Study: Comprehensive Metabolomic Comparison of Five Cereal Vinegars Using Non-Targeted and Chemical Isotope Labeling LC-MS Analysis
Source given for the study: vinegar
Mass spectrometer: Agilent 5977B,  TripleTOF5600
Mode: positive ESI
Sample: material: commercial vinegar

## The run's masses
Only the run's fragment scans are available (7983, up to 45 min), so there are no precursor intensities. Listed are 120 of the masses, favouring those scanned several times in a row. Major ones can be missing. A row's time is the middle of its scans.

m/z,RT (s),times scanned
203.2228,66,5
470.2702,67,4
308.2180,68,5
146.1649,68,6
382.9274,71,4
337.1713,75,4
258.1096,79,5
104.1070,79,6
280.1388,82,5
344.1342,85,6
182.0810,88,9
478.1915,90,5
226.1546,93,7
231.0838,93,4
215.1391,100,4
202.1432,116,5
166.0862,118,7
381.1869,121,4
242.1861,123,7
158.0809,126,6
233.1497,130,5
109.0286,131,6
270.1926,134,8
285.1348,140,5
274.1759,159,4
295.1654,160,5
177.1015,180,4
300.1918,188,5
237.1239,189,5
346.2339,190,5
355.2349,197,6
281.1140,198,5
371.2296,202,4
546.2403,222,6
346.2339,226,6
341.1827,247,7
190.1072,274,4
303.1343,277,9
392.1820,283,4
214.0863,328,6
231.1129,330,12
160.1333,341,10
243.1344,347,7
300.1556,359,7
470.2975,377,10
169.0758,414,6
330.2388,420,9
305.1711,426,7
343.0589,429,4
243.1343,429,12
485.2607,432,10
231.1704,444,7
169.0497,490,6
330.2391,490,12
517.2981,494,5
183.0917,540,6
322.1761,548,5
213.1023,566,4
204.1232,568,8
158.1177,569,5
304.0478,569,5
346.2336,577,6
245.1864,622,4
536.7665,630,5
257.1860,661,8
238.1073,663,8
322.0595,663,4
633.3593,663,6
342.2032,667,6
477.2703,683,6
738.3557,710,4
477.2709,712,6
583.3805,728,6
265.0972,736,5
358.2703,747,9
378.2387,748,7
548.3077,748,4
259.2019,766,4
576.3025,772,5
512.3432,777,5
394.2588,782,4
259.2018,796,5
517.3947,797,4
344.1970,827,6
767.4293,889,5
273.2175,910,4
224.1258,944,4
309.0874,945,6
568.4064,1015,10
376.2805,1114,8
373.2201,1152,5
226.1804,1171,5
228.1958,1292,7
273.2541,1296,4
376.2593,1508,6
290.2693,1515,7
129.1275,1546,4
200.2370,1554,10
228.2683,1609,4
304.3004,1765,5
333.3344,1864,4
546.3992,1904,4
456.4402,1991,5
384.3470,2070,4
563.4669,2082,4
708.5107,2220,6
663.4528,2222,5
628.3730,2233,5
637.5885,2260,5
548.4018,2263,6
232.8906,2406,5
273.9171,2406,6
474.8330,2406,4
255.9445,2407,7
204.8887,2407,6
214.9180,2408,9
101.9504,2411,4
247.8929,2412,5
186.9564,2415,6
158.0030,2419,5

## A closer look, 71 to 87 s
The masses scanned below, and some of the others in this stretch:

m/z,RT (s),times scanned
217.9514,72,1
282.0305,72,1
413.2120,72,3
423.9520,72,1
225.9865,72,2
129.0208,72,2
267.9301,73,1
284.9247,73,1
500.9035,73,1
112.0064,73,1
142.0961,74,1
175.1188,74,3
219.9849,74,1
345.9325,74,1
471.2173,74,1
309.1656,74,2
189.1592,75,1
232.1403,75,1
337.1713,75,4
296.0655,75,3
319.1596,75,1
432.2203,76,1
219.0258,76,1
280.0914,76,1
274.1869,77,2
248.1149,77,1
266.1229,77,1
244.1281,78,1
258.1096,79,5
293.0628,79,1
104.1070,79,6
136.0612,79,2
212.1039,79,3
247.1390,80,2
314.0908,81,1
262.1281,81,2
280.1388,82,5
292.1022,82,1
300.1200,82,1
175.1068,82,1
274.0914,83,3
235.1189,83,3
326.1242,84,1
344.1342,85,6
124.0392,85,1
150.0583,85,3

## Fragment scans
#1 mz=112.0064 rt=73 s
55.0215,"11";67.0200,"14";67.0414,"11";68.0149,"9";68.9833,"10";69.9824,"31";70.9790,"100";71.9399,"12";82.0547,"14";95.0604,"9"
Tentative composition CH6NO3S+. Some main peaks are unassigned, so the spectrum may be mixed.

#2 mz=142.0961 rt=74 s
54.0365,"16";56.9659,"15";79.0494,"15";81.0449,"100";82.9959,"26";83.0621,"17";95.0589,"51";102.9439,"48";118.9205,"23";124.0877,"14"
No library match. Formula: undetermined. Small ions: 81.0449 C4H5N2+.

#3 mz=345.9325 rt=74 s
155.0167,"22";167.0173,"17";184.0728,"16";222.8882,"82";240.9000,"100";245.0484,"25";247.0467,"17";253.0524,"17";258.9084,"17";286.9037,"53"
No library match. Formula: undetermined.

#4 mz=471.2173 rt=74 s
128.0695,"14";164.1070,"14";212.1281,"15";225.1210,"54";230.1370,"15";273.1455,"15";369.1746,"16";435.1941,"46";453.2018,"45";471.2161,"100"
The ion is C18H35N2O12+. Confidence 0.92.
Peaks: 471.2161 = C18H35N2O12+ precursor; 369.1746 = C15H29O10+; 273.1455 = C12H21N2O5+; 212.1281 = C11H18NO3+; 164.1070 = C10H14NO+

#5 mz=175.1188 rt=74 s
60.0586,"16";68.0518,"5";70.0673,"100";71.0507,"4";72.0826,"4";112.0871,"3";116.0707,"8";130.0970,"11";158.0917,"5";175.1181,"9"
The ion is C6H15N4O2+. Possibly formed in the source. Some main peaks are unassigned, so the spectrum may be mixed.

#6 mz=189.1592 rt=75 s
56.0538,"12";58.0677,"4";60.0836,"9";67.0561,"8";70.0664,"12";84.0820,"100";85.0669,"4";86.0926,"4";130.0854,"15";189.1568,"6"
Tentative composition C9H21N2O2+. This spectrum alone may not be enough to confirm it. Confidence 0.81.
Peaks: 130.0854 = C6H12NO2+; 84.0820 = C5H10N+; 70.0664 = C4H8N+

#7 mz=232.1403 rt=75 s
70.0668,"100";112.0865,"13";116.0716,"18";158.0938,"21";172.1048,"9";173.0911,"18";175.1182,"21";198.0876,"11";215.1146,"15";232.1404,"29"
The ion is C8H18N5O3+.

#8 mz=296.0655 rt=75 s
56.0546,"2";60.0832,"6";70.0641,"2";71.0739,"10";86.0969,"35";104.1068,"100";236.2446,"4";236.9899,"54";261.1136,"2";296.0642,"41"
Best structure, with high confidence: Glycero-3-phosphocholine, C[N+](C)(C)CCOP(=O)([O-])OCC(O)CO (C8H20NO6P, [M+K]+). Confidence 0.94. Likely class: Glycerophospholipids.
Structure candidates for C8H20NO6P [M+K]+, most likely first: 0.94 Glycero-3-phosphocholine, C[N+](C)(C)CCOP(=O)([O-])OCC(O)CO; 0.06 not listed
Peaks: 296.0642 = C8H20KNO6P+ precursor; 104.1068 = C5H14NO+ choline; 86.0969 = C5H12N+

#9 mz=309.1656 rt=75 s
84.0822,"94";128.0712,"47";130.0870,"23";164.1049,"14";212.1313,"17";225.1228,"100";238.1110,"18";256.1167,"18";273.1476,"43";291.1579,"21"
[M+H]+ of C12H24N2O7, probably fructosyl-lysine, NC(CCCCNCC(=O)C(O)C(O)C(O)CO)C(=O)O. Confidence 0.80.
Structure candidates for C12H24N2O7 [M+H]+, most likely first: 0.80 fructosyl-lysine, NC(CCCCNCC(=O)C(O)C(O)C(O)CO)C(=O)O; 0.20 not listed
Peaks: 256.1167 = C12H18NO5+; 225.1228 = C11H17N2O3+; 130.0870 = C6H12NO2+ (*CCCCC(N)C(=O)O); 128.0712 = C6H10NO2+

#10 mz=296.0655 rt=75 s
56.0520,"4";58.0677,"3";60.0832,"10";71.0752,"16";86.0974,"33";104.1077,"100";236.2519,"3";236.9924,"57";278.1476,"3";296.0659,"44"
Best structure, with high confidence: Glycero-3-phosphocholine, C[N+](C)(C)CCOP(=O)([O-])OCC(O)CO (C8H20NO6P, [M+K]+). Confidence 0.93.
Structure candidates for C8H20NO6P [M+K]+, most likely first: 0.93 Glycero-3-phosphocholine, C[N+](C)(C)CCOP(=O)([O-])OCC(O)CO; 0.07 not listed
Peaks: 296.0659 = C8H20KNO6P+ precursor; 236.9924 = C5H11KO6P+ (*CCOP(=O)([O-])OCC(O)CO); 104.1077 = C5H14NO+ choline; 86.0974 = C5H12N+

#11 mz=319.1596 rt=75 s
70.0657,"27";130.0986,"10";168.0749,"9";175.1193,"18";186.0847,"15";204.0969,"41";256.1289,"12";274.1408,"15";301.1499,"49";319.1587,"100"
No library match. Ranked ion formulas (unconfirmed): C12H23N4O6+ 0.64. The first would be C12H22N4O6 as [M+H]+. Assuming C12H23N4O6+: assigned ions: 301.1499 C12H21N4O5+, 274.1408 C11H20N3O5+, 256.1289 C11H18N3O4+, 204.0969 C7H14N3O4+, 175.1193 C6H15N4O2+, 130.0986 C5H12N3O+, 70.0657 C4H8N+. Neutral losses: H2O to 301.1499.

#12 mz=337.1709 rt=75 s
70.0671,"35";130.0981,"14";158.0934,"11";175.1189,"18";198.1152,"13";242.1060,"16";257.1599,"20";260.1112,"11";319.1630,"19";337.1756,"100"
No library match. Formula: undetermined. Neutral losses: C6H10O5 to 175.1189.

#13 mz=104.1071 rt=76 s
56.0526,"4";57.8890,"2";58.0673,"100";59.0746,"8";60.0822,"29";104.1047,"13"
Tentative composition C5H14NO+. A better scan would help confirm this. Some main peaks are unassigned, so the spectrum may be mixed.

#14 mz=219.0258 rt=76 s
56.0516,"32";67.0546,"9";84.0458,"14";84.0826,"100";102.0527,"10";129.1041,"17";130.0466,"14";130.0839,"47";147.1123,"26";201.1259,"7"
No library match. Formula: undetermined. Small ions: 67.0546 C5H7+.

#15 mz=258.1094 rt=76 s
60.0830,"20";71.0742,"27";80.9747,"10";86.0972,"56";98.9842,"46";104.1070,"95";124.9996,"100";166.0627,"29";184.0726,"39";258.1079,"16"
Appears at about the same time as scan 8, and the two masses fit one molecule, C8H20NO6P, as [M+K]+ there and [M+H]+ here. C8H20NO6P, seen as [M+H]+. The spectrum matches Glycero-3-phosphocholine, C[N+](C)(C)CCOP(=O)([O-])OCC(O)CO (MSI level 2). Alternative with the same formula: LPE O-3:0 (CCCOCC(O)COP(=O)(O)OCCN).
Peaks: 258.1079 = C8H21NO6P+ precursor; 184.0726 = C5H15NO4P+; 166.0627 = C5H13NO3P+; 124.9996 = C2H6O4P+; 104.1070 = C5H14NO+; 98.9842 = H4O4P+; 86.0972 = C5H12N+; 80.9747 = H2O3P+

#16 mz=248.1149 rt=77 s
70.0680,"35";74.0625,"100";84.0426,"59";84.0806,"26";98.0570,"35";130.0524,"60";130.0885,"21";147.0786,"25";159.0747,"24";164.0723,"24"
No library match. Formula: undetermined. Small ions: 84.0806 C5H10N+. Commonly read as 84.0806 (lysine or pipecolate immonium), though other structures fit.

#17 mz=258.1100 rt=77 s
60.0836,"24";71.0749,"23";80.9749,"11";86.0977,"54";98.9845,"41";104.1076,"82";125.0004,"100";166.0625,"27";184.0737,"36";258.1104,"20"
Elutes with scan 8, and the two masses fit one molecule, C8H20NO6P, as [M+K]+ there and [M+H]+ here. Neutral formula C8H20NO6P ([M+H]+); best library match Glycero-3-phosphocholine, SMILES C[N+](C)(C)CCOP(=O)([O-])OCC(O)CO. The isomer LPE O-3:0 (CCCOCC(O)COP(=O)(O)OCCN) fits about as well.
Peaks: 258.1104 = C8H21NO6P+ precursor; 184.0737 = C5H15NO4P+; 166.0625 = C5H13NO3P+; 125.0004 = C2H6O4P+; 104.1076 = C5H14NO+; 98.9845 = H4O4P+; 86.0977 = C5H12N+; 80.9749 = H2O3P+

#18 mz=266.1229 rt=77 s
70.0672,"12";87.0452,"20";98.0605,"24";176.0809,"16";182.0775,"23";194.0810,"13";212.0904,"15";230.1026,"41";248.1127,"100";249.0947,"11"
Likely formula C10H19NO7 ([M+H]+, ion C10H20NO7+). Confidence 0.96.
Structure candidates for C10H19NO7 [M+H]+, most likely first: 0.30 1-[(3-carboxypropyl)amino]-1-deoxy-fructofuranose, O=C(O)CCCNCC1(O)OC(CO)C(O)C1O; 0.09 O=C(O)CCCNCC1(O)OCC(O)C(O)C1O; 0.06 O=C(O)CCCNC1C(O)OC(CO)C(O)C1O; 0.04 O=C(O)CCCNCC(=O)C(O)C(O)C(O)CO; 0.03 O=C(O)CCCNCC1OC(O)(CO)C(O)C1O; 0.48 not listed
Peaks: 248.1127 = C10H18NO6+; 230.1026 = C10H16NO5+; 194.0810 = C10H12NO3+; 98.0605 = C5H8NO+; 87.0452 = C4H7O2+

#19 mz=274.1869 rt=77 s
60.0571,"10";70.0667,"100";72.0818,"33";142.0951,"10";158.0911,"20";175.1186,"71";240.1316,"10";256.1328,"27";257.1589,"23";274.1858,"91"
Likely formula C11H23N5O3 ([M+H]+, ion C11H24N5O3+).

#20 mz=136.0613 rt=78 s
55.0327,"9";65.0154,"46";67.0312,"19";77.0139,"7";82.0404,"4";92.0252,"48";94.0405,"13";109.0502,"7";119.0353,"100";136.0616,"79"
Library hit: Adenine; C5H5N5; [M+H]+; c12ncnc-1c(N)nc[nH]2. Stereochemistry is not determined.
Peaks: 136.0616 = C5H6N5+ precursor; 119.0353 = C5H3N4+; 109.0502 = C4H5N4+; 94.0405 = C4H4N3+; 92.0252 = C4H2N3+

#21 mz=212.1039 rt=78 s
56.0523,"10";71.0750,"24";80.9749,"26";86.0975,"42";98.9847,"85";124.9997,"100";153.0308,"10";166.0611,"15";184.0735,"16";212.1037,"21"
Likely formula C7H19NO4P ([M]+, ion C7H19NO4P+). Confidence 0.75.
Structure candidates for C7H19NO4P [M]+, most likely first: 0.34 2-[ethoxy(hydroxy)phosphoryl]oxyethyl-trimethylazanium, CCOP(=O)(O)OCC[N+](C)(C)C; 0.66 not listed
Peaks: 212.1037 = C7H19NO4P+ precursor; 184.0735 = C5H15NO4P+; 153.0308 = C4H10O4P+; 124.9997 = C2H6O4P+; 98.9847 = H4O4P+; 86.0975 = C5H12N+; 80.9749 = H2O3P+

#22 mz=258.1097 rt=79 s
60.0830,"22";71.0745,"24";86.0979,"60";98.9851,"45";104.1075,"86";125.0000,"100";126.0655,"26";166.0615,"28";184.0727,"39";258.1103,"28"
Appears at about the same time as scan 8, and together they fit one molecule, C8H20NO6P, as [M+K]+ there and [M+H]+ here. Neutral formula C8H20NO6P ([M+H]+); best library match Glycero-3-phosphocholine, SMILES C[N+](C)(C)CCOP(=O)([O-])OCC(O)CO. Could also be LPE O-3:0 (CCCOCC(O)COP(=O)(O)OCCN).
Peaks: 258.1103 = C8H21NO6P+ precursor; 184.0727 = C5H15NO4P+; 125.0000 = C2H6O4P+; 104.1075 = C5H14NO+; 98.9851 = H4O4P+

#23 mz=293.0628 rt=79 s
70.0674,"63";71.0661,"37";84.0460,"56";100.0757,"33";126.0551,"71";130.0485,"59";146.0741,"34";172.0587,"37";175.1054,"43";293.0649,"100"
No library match. Formula: undetermined.

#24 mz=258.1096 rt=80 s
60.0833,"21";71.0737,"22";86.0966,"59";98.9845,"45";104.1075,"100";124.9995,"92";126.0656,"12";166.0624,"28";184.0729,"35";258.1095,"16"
Elutes with scan 8, and the two masses fit one molecule, C8H20NO6P, as [M+K]+ there and [M+H]+ here. Level 2: Glycero-3-phosphocholine | C8H20NO6P | [M+H]+ | C[N+](C)(C)CCOP(=O)([O-])OCC(O)CO Ambiguous: LPE O-3:0 (CCCOCC(O)COP(=O)(O)OCCN) fits too.
Peaks: 258.1095 = C8H21NO6P+ precursor; 184.0729 = C5H15NO4P+; 166.0624 = C5H13NO3P+; 124.9995 = C2H6O4P+; 104.1075 = C5H14NO+; 98.9845 = H4O4P+; 86.0966 = C5H12N+

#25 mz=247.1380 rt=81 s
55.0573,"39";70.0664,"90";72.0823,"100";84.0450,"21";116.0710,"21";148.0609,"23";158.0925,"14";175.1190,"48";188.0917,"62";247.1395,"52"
Likely formula C9H18N4O4 ([M+H]+, ion C9H19N4O4+). Confidence 0.76.
Structure candidates for C9H18N4O4 [M+H]+, most likely first: 0.13 CC(O)C(=O)NC(CCCNC(=N)N)C(=O)O (in silico); 0.87 not listed
Peaks: 247.1395 = C9H19N4O4+ precursor; 188.0917 = C8H14NO4+; 175.1190 = C6H15N4O2+; 158.0925 = C6H12N3O2+; 148.0609 = C5H10NO4+; 116.0710 = C5H10NO2+; 84.0450 = C4H6NO+; 70.0664 = C4H8N+

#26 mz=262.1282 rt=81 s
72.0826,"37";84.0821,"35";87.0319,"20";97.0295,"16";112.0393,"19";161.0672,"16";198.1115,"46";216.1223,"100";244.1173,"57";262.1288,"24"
The ion is C11H20NO6+. Confidence 1.00.
Peaks: 262.1288 = C11H20NO6+ precursor; 244.1173 = C11H18NO5+; 216.1223 = C10H18NO4+; 198.1115 = C10H16NO3+; 112.0393 = C5H6NO2+; 97.0295 = C5H5O2+; 84.0821 = C5H10N+

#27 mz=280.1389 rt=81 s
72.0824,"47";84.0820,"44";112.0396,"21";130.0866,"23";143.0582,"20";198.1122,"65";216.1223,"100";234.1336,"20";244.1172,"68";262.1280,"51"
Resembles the [M+H]+ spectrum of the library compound (CC(C)(C)C(N)C(=O)OCC(=O)C(O)C(O)C(O)CO, m/z 294.1547); the precursor differs by -CH2. Likely C11H21NO7, observed as [M+H]+. The formula is firmer than the structure.
Peaks: 262.1280 = C11H20NO6+; 244.1172 = C11H18NO5+; 234.1336 = C10H20NO5+; 216.1223 = C10H18NO4+; 198.1122 = C10H16NO3+; 130.0866 = C6H12NO2+; 84.0820 = C5H10N+

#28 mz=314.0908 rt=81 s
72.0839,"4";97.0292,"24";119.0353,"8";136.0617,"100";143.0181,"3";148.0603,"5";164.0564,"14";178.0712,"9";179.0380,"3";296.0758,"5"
Tentative composition C14H12N5O4+. Confidence 0.65.
Peaks: 164.0564 = C6H6N5O+; 97.0292 = C5H5O2+

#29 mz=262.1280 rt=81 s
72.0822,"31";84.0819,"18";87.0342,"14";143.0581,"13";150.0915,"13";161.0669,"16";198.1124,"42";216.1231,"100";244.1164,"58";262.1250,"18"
Comes out with scan 27, and the two masses fit one molecule, C11H21NO7, as [M+H]+ there and [M+H-H2O]+ here. That would make the ion C11H20NO6+.
Structure candidates for C11H21NO7 [M+H-H2O]+, most likely first: 0.15 N-(1-Deoxy-1-fructosyl)valine, CC(C)C(NCC1(O)OC(CO)C(O)C1O)C(=O)O; 0.10 CC(C)C(NCC(=O)C(O)C(O)C(O)CO)C(=O)O; 0.04 N-(1-deoxy-fructopyranos-1-yl)-valine betaine, CC(C)C(NCC1(O)OCC(O)C(O)C1O)C(=O)O; 0.71 not listed
Peaks: 216.1231 = C10H18NO4+; 198.1124 = C10H16NO3+; 150.0915 = C9H12NO+; 84.0819 = C5H10N+

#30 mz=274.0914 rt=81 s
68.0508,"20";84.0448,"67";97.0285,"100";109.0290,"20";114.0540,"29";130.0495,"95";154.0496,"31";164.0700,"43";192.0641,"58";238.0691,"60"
The ion is C11H16NO7+. Confidence 0.99.
Peaks: 164.0700 = C9H10NO2+; 154.0496 = C7H8NO3+; 130.0495 = C5H8NO3+; 114.0540 = C5H8NO2+; 109.0290 = C6H5O2+; 97.0285 = C5H5O2+; 84.0448 = C4H6NO+

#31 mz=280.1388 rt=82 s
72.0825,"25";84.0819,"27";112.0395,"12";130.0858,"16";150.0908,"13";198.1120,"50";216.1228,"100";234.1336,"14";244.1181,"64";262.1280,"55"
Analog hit: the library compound | CC(C)(C)C(N)C(=O)OCC(=O)C(O)C(O)C(O)CO | [M+H]+ | delta -14.0157 | -CH2. That gives C11H21NO7 ([M+H]+). Most simply one CH2 fewer (demethylated form or lower homolog), position undetermined. The link is tentative.
Peaks: 262.1280 = C11H20NO6+; 244.1181 = C11H18NO5+; 234.1336 = C10H20NO5+; 216.1228 = C10H18NO4+; 198.1120 = C10H16NO3+; 150.0908 = C9H12NO+; 130.0858 = C6H12NO2+; 84.0819 = C5H10N+

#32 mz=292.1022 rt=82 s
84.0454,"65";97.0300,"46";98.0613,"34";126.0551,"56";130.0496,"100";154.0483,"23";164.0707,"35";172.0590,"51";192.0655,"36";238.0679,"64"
Likely formula C11H17NO8 ([M+H]+, ion C11H18NO8+). Confidence 0.72.
Structure candidates for C11H17NO8 [M+H]+, most likely first: 0.11 N-Fructosyl pyroglutamate, O=C(O)C1CCC(=O)N1CC1(O)OC(CO)C(O)C1O; 0.05 O=C(O)C1CCC(=O)N1C1OC(CO)C(O)C(O)C1O (in silico); 0.04 O=C(O)C1CCC(=O)N1C1(CO)OC(CO)C(O)C1O; 0.80 not listed
Peaks: 192.0655 = C10H10NO3+; 164.0707 = C9H10NO2+; 130.0496 = C5H8NO3+; 126.0551 = C6H8NO2+; 98.0613 = C5H8NO+; 84.0454 = C4H6NO+

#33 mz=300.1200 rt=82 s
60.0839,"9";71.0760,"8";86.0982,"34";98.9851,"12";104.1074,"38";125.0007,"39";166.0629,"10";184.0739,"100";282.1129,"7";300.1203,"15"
Probably LPC 2:0, C10H22NO7P, as [M+H]+. Confidence 0.78.
Peaks: 300.1203 = C10H23NO7P+ precursor; 184.0739 = C5H15NO4P+; 166.0629 = C5H13NO3P+; 125.0007 = C2H6O4P+; 104.1074 = C5H14NO+; 98.9851 = H4O4P+

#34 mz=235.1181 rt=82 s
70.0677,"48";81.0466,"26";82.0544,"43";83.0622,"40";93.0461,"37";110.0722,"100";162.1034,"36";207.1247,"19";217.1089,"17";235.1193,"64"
Level 2: Cyclo(his-pro) | C11H14N4O2 | [M+H]+ | O=C1NC(Cc2cnc[nH]2)C(=O)N2CCCC12 No standard was run, so an isomer is possible.
Peaks: 235.1193 = C11H15N4O2+ precursor; 217.1089 = C11H13N4O+; 207.1247 = C10H15N4O+; 162.1034 = C9H12N3+; 110.0722 = C5H8N3+; 93.0461 = C5H5N2+

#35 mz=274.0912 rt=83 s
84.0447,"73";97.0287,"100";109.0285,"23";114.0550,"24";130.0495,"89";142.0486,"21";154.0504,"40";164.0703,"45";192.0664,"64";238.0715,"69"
Appears at about the same time as scan 32, and the two masses fit one molecule, C11H17NO8, as [M+H]+ there and [M+H-H2O]+ here. So this ion is probably C11H16NO7+.
Peaks: 238.0715 = C11H12NO5+; 192.0664 = C10H10NO3+; 164.0703 = C9H10NO2+; 154.0504 = C7H8NO3+; 130.0495 = C5H8NO3+; 114.0550 = C5H8NO2+; 109.0285 = C6H5O2+; 97.0287 = C5H5O2+; 84.0447 = C4H6NO+

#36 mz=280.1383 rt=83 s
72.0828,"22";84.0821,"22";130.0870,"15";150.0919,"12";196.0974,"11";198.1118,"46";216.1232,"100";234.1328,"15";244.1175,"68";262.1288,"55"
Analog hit: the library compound | CC(C)(C)C(N)C(=O)OCC(=O)C(O)C(O)C(O)CO | [M+H]+ | delta -14.0157 | -CH2. Ion C11H22NO7+, neutral C11H21NO7. Likely change: one CH2 fewer (demethylated form or lower homolog). The scaffold is a hypothesis.
Peaks: 262.1288 = C11H20NO6+; 244.1175 = C11H18NO5+; 234.1328 = C10H20NO5+; 216.1232 = C10H18NO4+; 198.1118 = C10H16NO3+; 196.0974 = C10H14NO3+; 150.0919 = C9H12NO+; 130.0870 = C6H12NO2+; 84.0821 = C5H10N+

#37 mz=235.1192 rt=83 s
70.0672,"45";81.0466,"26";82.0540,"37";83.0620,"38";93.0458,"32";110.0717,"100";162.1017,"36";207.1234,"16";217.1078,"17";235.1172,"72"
Cyclo(his-pro), C11H14N4O2, [M+H]+, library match (level 2). SMILES O=C1NC(Cc2cnc[nH]2)C(=O)N2CCCC12.
Peaks: 235.1172 = C11H15N4O2+ precursor; 217.1078 = C11H13N4O+; 207.1234 = C10H15N4O+; 162.1017 = C9H12N3+; 110.0717 = C5H8N3+; 93.0458 = C5H5N2+

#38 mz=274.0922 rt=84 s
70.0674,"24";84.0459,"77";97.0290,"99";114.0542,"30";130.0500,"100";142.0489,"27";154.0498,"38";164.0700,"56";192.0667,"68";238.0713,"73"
Comes out with scan 32, and the two masses fit one molecule, C11H17NO8, as [M+H]+ there and [M+H-H2O]+ here. That would make the ion C11H16NO7+.
Structure candidates for C11H17NO8 [M+H-H2O]+, most likely first: 0.12 N-Fructosyl pyroglutamate, O=C(O)C1CCC(=O)N1CC1(O)OC(CO)C(O)C1O; 0.07 O=C(O)C1CCC(=O)N1CC1(O)OCC(O)C(O)C1O; 0.04 O=C(CN1C(=O)CCC1C(=O)O)C(O)C(O)C(O)CO; 0.77 not listed
Peaks: 238.0713 = C11H12NO5+; 192.0667 = C10H10NO3+; 164.0700 = C9H10NO2+; 154.0498 = C7H8NO3+; 130.0500 = C5H8NO3+; 114.0542 = C5H8NO2+; 97.0290 = C5H5O2+

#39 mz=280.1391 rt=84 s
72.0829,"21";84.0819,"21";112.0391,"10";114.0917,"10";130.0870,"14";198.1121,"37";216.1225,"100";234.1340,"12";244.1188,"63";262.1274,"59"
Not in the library, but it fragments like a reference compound (CC(C)(C)C(N)C(=O)OCC(=O)C(O)C(O)C(O)CO) offset by -14.0157 = -CH2. Likely C11H21NO7, observed as [M+H]+. Reads as one CH2 fewer (demethylated form or lower homolog). The formula is firmer than the structure.
Peaks: 262.1274 = C11H20NO6+; 244.1188 = C11H18NO5+; 234.1340 = C10H20NO5+; 216.1225 = C10H18NO4+; 198.1121 = C10H16NO3+; 130.0870 = C6H12NO2+; 114.0917 = C6H12NO+; 84.0819 = C5H10N+

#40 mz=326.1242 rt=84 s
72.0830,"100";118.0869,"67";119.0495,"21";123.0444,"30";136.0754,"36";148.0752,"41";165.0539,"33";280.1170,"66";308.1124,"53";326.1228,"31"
Likely formula C15H19NO7 ([M+H]+, ion C15H20NO7+). Confidence 0.77. Likely class: Carboxylic acids and derivatives.
Structure candidates for C15H19NO7 [M+H]+, most likely first: 0.30 O=C(O)CCCC(NC(Cc1ccc(O)cc1)C(=O)O)C(=O)O; 0.70 not listed
Peaks: 326.1228 = C15H20NO7+ precursor; 308.1124 = C15H18NO6+; 280.1170 = C14H18NO5+; 165.0539 = C9H9O3+; 148.0752 = C9H10NO+; 136.0754 = C8H10NO+; 123.0444 = C7H7O2+; 119.0495 = C8H7O+; 118.0869 = C5H12NO2+

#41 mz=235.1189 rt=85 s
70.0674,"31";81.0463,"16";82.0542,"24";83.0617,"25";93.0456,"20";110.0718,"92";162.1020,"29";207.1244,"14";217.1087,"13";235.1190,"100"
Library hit: Cyclo(his-pro); C11H14N4O2; [M+H]+; O=C1NC(Cc2cnc[nH]2)C(=O)N2CCCC12. A positional isomer or stereoisomer could give the same spectrum.
Peaks: 235.1190 = C11H15N4O2+ precursor; 217.1087 = C11H13N4O+; 207.1244 = C10H15N4O+; 162.1020 = C9H12N3+; 110.0718 = C5H8N3+; 93.0456 = C5H5N2+; 83.0617 = C4H7N2+

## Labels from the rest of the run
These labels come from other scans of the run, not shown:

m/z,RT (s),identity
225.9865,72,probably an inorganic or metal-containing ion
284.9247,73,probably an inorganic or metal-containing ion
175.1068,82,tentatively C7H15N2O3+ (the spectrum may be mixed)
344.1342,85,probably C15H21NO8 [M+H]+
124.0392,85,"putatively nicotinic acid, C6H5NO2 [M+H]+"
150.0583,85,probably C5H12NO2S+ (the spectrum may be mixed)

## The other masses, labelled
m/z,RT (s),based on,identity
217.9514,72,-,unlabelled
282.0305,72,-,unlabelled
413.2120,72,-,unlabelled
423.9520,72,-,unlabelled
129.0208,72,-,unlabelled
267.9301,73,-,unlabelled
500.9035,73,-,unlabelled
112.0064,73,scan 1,tentatively CH6NO3S+ (the spectrum may be mixed)
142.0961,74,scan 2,unlabelled
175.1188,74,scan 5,probably C6H15N4O2+ (the spectrum may be mixed)
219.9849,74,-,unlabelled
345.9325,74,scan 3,unlabelled
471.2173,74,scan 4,C18H35N2O12+
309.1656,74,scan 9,"likely fructosyl-lysine, C12H24N2O7 [M+H]+"
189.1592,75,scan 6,tentatively C9H21N2O2+
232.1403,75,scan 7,probably C8H18N5O3+
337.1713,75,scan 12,unlabelled
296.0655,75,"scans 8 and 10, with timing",probably [M+K]+ of the molecule that gives 258.1096 (putatively Glycero-3-phosphocholine or an isomer)
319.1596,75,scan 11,unlabelled
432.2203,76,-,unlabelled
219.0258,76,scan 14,unlabelled
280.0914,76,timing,probably [M+Na]+ of the molecule that gives 258.1096 (putatively Glycero-3-phosphocholine or an isomer)
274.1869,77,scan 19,probably C11H23N5O3 [M+H]+
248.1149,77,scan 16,unlabelled
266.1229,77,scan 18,probably C10H19NO7 [M+H]+
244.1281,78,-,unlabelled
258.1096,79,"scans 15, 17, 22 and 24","putatively Glycero-3-phosphocholine or an isomer, C8H20NO6P [M+H]+"
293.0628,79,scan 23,unlabelled
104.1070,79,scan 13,tentatively C5H14NO+ (the spectrum may be mixed)
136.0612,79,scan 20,"putatively Adenine, C5H5N5 [M+H]+"
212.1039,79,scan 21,probably C7H19NO4P [M]+
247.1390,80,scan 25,probably C9H18N4O4 [M+H]+
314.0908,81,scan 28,tentatively C14H12N5O4+
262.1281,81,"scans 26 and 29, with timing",probably [M+H-H2O]+ of the molecule that gives 280.1388 (C11H21NO7)
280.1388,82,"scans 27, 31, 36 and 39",probably C11H21NO7 [M+H]+
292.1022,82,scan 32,probably C11H17NO8 [M+H]+
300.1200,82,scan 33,"likely LPC 2:0, C10H22NO7P [M+H]+, often an added standard"
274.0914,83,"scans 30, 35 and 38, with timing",probably [M+H-H2O]+ of the molecule that gives 292.1022 (C11H17NO8)
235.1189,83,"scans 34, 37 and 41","putatively Cyclo(his-pro), C11H14N4O2 [M+H]+"
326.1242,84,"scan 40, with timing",probably [M+H-H2O]+ of the molecule that gives 344.1342 (C15H21NO8)

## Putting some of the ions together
- At 79 s, 3 masses probably come from one molecule, putatively Glycero-3-phosphocholine or an isomer (C8H20NO6P): 258.1096 [M+H]+, 280.0914 [M+Na]+ and 296.0655 [M+K]+.
- At 82 s, 2 masses probably come from one molecule, C11H21NO7: 280.1388 [M+H]+ and 262.1281 [M+H-H2O]+.
- At 82 s, 2 masses probably come from one molecule, C11H17NO8: 292.1022 [M+H]+ and 274.0914 [M+H-H2O]+.
- At 85 s, 2 masses probably come from one molecule, C15H21NO8: 344.1342 [M+H]+ and 326.1242 [M+H-H2O]+.